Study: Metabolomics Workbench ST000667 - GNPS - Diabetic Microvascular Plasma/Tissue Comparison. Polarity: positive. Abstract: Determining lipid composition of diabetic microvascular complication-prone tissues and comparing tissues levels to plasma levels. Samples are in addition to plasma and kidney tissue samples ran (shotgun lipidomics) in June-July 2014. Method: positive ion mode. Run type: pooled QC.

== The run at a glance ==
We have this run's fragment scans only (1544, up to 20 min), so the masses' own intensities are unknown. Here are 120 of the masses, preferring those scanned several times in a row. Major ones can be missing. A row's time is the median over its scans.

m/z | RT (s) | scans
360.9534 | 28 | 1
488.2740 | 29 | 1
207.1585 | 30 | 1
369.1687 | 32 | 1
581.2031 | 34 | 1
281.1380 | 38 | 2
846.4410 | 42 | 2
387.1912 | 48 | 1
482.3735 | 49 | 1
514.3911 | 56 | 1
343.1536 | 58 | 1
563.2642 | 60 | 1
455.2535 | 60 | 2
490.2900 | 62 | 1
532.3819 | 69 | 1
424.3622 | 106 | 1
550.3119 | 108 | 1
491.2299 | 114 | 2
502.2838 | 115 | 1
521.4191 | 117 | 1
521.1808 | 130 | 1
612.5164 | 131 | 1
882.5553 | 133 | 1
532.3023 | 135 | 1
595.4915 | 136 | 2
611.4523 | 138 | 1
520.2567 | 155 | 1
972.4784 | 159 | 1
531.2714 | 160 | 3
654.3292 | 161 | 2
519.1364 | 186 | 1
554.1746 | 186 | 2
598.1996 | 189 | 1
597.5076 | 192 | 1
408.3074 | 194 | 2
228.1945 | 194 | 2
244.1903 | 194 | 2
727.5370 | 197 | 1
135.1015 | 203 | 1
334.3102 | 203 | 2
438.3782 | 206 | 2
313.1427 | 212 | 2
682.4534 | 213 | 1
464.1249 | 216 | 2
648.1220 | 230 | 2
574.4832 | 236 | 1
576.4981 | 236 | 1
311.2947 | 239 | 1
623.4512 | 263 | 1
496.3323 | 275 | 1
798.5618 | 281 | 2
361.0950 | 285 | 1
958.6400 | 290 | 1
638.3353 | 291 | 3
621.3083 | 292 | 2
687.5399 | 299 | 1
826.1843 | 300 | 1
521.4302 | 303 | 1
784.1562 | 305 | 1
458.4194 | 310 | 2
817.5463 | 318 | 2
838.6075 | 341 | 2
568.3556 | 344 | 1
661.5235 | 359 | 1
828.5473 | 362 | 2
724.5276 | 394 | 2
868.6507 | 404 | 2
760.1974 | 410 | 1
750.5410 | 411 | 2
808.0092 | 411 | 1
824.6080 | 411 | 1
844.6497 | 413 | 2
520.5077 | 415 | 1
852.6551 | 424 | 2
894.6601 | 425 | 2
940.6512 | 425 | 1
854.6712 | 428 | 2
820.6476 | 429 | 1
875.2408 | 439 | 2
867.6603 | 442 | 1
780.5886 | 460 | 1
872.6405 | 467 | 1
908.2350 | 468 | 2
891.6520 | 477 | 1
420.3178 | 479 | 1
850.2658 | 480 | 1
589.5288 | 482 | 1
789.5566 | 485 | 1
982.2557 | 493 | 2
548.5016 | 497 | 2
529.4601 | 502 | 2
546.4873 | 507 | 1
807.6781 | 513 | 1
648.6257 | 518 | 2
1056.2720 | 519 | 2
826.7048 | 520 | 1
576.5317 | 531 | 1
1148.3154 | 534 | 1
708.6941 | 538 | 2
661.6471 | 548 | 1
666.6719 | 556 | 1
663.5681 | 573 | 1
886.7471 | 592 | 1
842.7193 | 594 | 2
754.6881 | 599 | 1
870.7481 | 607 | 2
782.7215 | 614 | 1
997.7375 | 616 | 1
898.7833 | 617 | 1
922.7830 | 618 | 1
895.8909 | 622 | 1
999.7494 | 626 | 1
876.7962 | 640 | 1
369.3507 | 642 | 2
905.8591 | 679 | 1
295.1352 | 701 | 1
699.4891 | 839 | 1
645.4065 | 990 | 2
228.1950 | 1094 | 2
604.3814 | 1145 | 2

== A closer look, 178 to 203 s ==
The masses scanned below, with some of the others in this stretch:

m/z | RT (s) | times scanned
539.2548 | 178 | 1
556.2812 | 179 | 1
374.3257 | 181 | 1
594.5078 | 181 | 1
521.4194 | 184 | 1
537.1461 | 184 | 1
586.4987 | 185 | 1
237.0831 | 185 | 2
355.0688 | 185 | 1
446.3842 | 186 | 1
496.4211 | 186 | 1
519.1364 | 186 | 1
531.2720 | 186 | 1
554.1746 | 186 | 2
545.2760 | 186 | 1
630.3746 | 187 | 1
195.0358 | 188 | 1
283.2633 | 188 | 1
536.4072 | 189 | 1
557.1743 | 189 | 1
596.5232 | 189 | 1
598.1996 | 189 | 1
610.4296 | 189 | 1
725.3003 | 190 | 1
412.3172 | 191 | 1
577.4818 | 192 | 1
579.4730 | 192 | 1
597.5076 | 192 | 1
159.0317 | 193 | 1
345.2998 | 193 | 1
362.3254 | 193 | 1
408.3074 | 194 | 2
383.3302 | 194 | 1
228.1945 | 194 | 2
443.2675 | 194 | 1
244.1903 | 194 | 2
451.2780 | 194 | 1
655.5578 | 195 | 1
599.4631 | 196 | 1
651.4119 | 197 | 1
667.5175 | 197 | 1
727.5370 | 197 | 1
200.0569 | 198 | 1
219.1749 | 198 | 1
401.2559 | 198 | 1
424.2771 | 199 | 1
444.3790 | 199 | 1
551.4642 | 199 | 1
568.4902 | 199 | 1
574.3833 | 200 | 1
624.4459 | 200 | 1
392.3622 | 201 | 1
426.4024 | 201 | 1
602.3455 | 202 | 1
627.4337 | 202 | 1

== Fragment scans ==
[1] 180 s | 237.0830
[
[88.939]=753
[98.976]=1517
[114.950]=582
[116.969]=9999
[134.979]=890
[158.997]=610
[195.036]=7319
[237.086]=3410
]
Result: Likely inorganic or metal-containing ion.

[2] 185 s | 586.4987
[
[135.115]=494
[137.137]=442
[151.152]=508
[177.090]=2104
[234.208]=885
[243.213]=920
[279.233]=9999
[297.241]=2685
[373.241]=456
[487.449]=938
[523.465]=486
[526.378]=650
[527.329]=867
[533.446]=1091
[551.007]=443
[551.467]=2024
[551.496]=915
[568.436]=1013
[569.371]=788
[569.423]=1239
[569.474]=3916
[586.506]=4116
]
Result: Mass differences fit NH3 to 569.474, H2O + NH3 to 551.467. Candidate ion formulas, none certain: C34H68NO6+ 0.78. If right, neutral C34H64O6, [M+NH4]+. Under C34H68NO6+: assigned product ions: 569.474 C34H65O6+, 551.467 C34H63O5+, 487.449 C33H59O2+, 297.241 C18H33O3+, 279.233 C18H31O2+, 243.213 C18H27+, 234.208 C12H28NO3+, 177.090 C11H13O2+.

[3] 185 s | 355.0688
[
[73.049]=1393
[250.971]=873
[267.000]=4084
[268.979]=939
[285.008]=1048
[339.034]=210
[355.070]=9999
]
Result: Likely siloxane background ion.

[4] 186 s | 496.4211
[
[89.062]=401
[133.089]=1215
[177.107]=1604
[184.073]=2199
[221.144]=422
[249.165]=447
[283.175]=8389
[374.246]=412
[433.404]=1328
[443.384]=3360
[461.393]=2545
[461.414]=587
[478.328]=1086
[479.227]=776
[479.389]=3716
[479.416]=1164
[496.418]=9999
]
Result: Ion formula C26H58NO7+; adduct and structure open. This scan alone may not settle the call.

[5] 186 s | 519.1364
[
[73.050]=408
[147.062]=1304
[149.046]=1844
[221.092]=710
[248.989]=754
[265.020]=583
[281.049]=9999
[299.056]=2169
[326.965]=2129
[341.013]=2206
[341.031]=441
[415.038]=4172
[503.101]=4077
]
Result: Likely siloxane background ion.

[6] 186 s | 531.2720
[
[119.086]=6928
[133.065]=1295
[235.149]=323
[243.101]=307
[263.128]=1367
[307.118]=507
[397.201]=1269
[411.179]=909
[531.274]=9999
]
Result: Tentative composition C33H39O6+. This ion alone may not settle the call.
Annotated peaks: 531.274 C33H39O6+ (precursor); 411.179 C24H27O6+ (C9H12 lost); 397.201 C24H29O5+ (C9H10O lost); 307.118 C16H19O6+; 263.128 C15H19O4+; 243.101 C15H15O3+; 235.149 C18H19+; 133.065 C9H9O+; 119.086 C9H11+

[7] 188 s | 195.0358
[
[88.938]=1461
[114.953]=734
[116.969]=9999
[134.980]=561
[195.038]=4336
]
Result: Likely inorganic or metal-containing ion.

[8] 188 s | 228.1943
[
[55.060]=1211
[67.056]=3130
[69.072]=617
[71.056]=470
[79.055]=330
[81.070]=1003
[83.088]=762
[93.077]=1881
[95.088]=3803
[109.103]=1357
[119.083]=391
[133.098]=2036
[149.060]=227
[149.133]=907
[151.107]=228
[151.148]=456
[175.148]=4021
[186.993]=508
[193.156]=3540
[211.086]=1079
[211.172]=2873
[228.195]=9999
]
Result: Ion formula C13H26NO2+; adduct and structure open. This scan alone may not settle the call.

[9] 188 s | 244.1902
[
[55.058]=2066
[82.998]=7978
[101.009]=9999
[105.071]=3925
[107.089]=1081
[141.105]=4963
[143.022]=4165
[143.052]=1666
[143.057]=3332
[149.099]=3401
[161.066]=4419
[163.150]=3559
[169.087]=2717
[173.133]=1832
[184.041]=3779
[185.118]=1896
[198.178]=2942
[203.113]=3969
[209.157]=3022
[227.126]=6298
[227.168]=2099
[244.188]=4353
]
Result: Tentative composition C13H26NO3+. Much of the strong signal is not assigned to this ion.

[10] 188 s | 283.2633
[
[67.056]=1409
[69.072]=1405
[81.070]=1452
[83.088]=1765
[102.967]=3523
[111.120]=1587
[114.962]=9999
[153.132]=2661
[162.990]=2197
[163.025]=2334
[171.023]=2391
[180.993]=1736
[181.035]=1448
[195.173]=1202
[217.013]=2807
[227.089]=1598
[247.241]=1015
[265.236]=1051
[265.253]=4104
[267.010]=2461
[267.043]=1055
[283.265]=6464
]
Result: Tentative composition C18H35O2+. May be an in-source fragment. Much of the strong signal is not assigned to this ion.

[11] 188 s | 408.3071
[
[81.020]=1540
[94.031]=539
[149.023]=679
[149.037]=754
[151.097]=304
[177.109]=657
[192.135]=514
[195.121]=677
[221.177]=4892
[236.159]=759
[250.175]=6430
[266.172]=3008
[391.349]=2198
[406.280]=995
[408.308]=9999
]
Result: Ion formula C24H42NO4+; adduct and structure open. This scan alone may not settle the call.

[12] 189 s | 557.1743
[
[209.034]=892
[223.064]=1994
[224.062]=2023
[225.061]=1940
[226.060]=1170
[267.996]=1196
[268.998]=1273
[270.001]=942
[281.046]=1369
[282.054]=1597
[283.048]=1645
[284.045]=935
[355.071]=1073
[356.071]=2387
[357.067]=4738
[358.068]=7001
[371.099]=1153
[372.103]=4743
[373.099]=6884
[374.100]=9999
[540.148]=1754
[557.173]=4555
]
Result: Candidate ion formulas, none certain: C27H29N2O11+ 0.22.

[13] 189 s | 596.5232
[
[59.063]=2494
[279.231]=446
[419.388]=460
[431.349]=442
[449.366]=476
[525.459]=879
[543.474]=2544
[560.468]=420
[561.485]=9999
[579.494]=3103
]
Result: Tentative composition C36H70NO5+. This ion alone may not settle the call.
Annotated peaks: 561.485 C36H65O4+ (H2O + NH3 lost); 543.474 C36H63O3+ (2 H2O + NH3 lost); 419.388 C28H51O2+ (C8H19NO3 lost); 279.231 C18H31O2+

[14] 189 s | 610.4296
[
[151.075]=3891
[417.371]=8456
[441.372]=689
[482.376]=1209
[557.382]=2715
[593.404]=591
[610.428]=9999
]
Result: C34H60NO8+; most likely C34H56O8 as [M+NH4]+. No structure assigned. Likely class: Prenol lipids.
Annotated peaks: 610.428 C34H60NO8+ (precursor); 593.404 C34H57O8+ (NH3 lost); 557.382 C34H53O6+ (2 H2O + NH3 lost); 441.372 C30H49O2+ (C4H11NO6 lost); 417.371 C28H49O2+ (C6H11NO6 lost); 151.075 C9H11O2+
Structure candidates for C34H56O8 [M+NH4]+, most likely first: Cc1c(OC2OC(C(=O)O)C(O)C(O)C2O)cc2c(c1C)OC(C)(CCCC(C)CCCC(C)CCCC(C)C)CC2 (in silico): 19%; something else: 81%

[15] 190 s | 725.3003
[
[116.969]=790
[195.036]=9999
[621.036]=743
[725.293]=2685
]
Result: Unassigned.

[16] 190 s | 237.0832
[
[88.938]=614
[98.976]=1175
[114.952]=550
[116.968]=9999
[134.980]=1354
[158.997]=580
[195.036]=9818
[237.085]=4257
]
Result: Likely inorganic or metal-containing ion.

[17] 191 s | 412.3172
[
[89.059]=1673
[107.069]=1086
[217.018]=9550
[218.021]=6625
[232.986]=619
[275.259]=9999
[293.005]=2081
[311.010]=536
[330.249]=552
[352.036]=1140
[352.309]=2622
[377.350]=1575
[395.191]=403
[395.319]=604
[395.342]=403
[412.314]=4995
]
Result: Small ions: 107.069 C4H11O3+, 89.059 C4H9O2+.

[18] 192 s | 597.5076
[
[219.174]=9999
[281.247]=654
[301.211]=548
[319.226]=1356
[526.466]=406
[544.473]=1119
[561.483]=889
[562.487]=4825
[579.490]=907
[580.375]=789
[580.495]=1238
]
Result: Tentative composition C36H69O6+. This ion alone may not settle the call.
Annotated peaks: 319.226 C20H31O3+; 281.247 C18H33O2+; 219.174 C15H23O+

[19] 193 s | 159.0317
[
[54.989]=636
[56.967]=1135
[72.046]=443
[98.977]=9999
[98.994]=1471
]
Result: Likely inorganic or metal-containing ion.

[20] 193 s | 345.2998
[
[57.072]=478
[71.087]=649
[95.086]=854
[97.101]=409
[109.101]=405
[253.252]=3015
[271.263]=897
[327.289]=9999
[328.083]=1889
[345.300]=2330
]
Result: Ion formula C20H41O4+; adduct and structure open. Likely class: Glycerolipids.
Annotated peaks: 345.300 C20H41O4+ (precursor); 327.289 C20H39O3+ (H2O lost); 271.263 C17H35O2+ (C3H6O2 lost); 253.252 C17H33O+ (C3H8O3 lost); 109.101 C8H13+; 97.101 C7H13+; 95.086 C7H11+; 71.087 C5H11+

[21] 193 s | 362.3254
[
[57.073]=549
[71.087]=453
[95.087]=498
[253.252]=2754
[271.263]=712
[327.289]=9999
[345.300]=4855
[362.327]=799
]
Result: Probably MG 17:0, C20H40O4, as [M+NH4]+.
Annotated peaks: 362.327 C20H44NO4+ (precursor); 345.300 C20H41O4+ (NH3 lost); 327.289 C20H39O3+ (H2O + NH3 lost); 271.263 C17H35O2+ (C3H9NO2 lost); 253.252 C17H33O+; 95.087 C7H11+

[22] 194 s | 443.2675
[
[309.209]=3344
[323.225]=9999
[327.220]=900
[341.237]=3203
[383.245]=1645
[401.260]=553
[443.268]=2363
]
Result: Candidate ion formulas, none certain: C21H39N4O4S+ 0.09.

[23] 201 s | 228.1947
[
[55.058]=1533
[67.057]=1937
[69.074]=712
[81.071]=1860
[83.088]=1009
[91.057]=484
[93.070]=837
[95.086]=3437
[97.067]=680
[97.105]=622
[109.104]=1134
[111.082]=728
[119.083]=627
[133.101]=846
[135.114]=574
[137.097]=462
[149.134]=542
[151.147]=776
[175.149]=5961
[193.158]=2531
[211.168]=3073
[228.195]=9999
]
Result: Ion formula C13H26NO2+; adduct and structure open. Likely class: Fatty Acyls. This scan alone may not settle the call.
Annotated peaks: 228.195 C13H26NO2+ (precursor); 193.158 C13H21O+ (H2O + NH3 lost); 175.149 C13H19+ (2 H2O + NH3 lost); 133.101 C10H13+; 95.086 C7H11+ (C6H15NO2 lost); 93.070 C7H9+; 81.071 C6H9+ (C7H17NO2 lost)

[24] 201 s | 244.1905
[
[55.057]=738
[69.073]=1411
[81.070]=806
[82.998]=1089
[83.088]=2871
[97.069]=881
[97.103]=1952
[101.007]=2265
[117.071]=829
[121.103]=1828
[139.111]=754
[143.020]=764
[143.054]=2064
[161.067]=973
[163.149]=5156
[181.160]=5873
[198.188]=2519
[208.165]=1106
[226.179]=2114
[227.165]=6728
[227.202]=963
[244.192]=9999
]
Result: Ion formula C13H26NO3+; adduct and structure open. This scan alone may not settle the call.
Annotated peaks: 244.192 C13H26NO3+ (precursor); 227.165 C13H23O3+ (NH3 lost); 226.179 C13H24NO2+ (H2O lost); 181.160 C12H21O+ (CH5NO2 lost); 163.149 C12H19+; 139.111 C9H15O+ (C4H11NO2 lost); 117.071 C9H9+; 81.070 C6H9+ (C7H17NO3 lost)

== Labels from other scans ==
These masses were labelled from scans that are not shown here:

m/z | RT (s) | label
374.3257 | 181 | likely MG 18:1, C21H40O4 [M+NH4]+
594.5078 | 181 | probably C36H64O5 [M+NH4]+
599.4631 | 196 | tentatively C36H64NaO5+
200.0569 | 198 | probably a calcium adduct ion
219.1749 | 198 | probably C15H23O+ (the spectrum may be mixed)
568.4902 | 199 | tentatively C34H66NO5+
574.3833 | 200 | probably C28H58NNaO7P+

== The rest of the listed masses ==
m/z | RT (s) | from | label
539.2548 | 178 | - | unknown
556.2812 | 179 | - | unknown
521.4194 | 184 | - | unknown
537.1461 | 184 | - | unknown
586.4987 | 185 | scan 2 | unknown
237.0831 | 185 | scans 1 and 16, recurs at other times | probably an inorganic or metal-containing ion (perhaps background, or a peak's tail)
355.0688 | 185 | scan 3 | probably a siloxane background ion
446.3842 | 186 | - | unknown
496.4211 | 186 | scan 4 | probably C26H58NO7+, in a PEG-type series, so probably a contaminant
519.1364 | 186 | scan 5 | probably a siloxane background ion
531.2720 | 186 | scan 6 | tentatively C33H39O6+
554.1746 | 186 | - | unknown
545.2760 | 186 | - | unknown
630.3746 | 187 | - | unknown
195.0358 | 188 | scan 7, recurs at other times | probably an inorganic or metal-containing ion (perhaps background, or a peak's tail)
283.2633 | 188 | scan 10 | tentatively C18H35O2+ (the spectrum may be mixed)
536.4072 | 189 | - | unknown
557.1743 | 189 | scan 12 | unknown
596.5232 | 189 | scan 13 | tentatively C36H70NO5+
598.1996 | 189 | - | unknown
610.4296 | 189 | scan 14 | probably C34H56O8 [M+NH4]+
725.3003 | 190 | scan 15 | unknown
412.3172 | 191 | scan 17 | unknown
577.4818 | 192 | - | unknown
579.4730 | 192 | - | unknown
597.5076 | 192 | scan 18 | tentatively C36H69O6+
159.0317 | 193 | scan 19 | probably an inorganic or metal-containing ion
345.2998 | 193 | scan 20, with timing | probably [M+H]+ of the molecule that gives 362.3254 (likely MG 17:0)
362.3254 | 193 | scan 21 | likely MG 17:0, C20H40O4 [M+NH4]+
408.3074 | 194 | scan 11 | probably C24H42NO4+
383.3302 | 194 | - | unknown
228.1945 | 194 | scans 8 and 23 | probably C13H26NO2+
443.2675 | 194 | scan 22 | unknown
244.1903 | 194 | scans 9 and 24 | tentatively C13H26NO3+ (the spectrum may be mixed)
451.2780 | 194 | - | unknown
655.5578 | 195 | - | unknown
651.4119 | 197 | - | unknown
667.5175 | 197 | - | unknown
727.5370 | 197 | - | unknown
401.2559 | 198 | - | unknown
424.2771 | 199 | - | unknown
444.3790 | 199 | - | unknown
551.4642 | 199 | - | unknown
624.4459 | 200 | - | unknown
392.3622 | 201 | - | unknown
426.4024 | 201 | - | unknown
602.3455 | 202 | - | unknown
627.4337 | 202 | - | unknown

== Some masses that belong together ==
- At 193 s, 2 masses probably come from one molecule, likely MG 17:0 (C20H40O4): 362.3254 [M+NH4]+ and 345.2998 [M+H]+.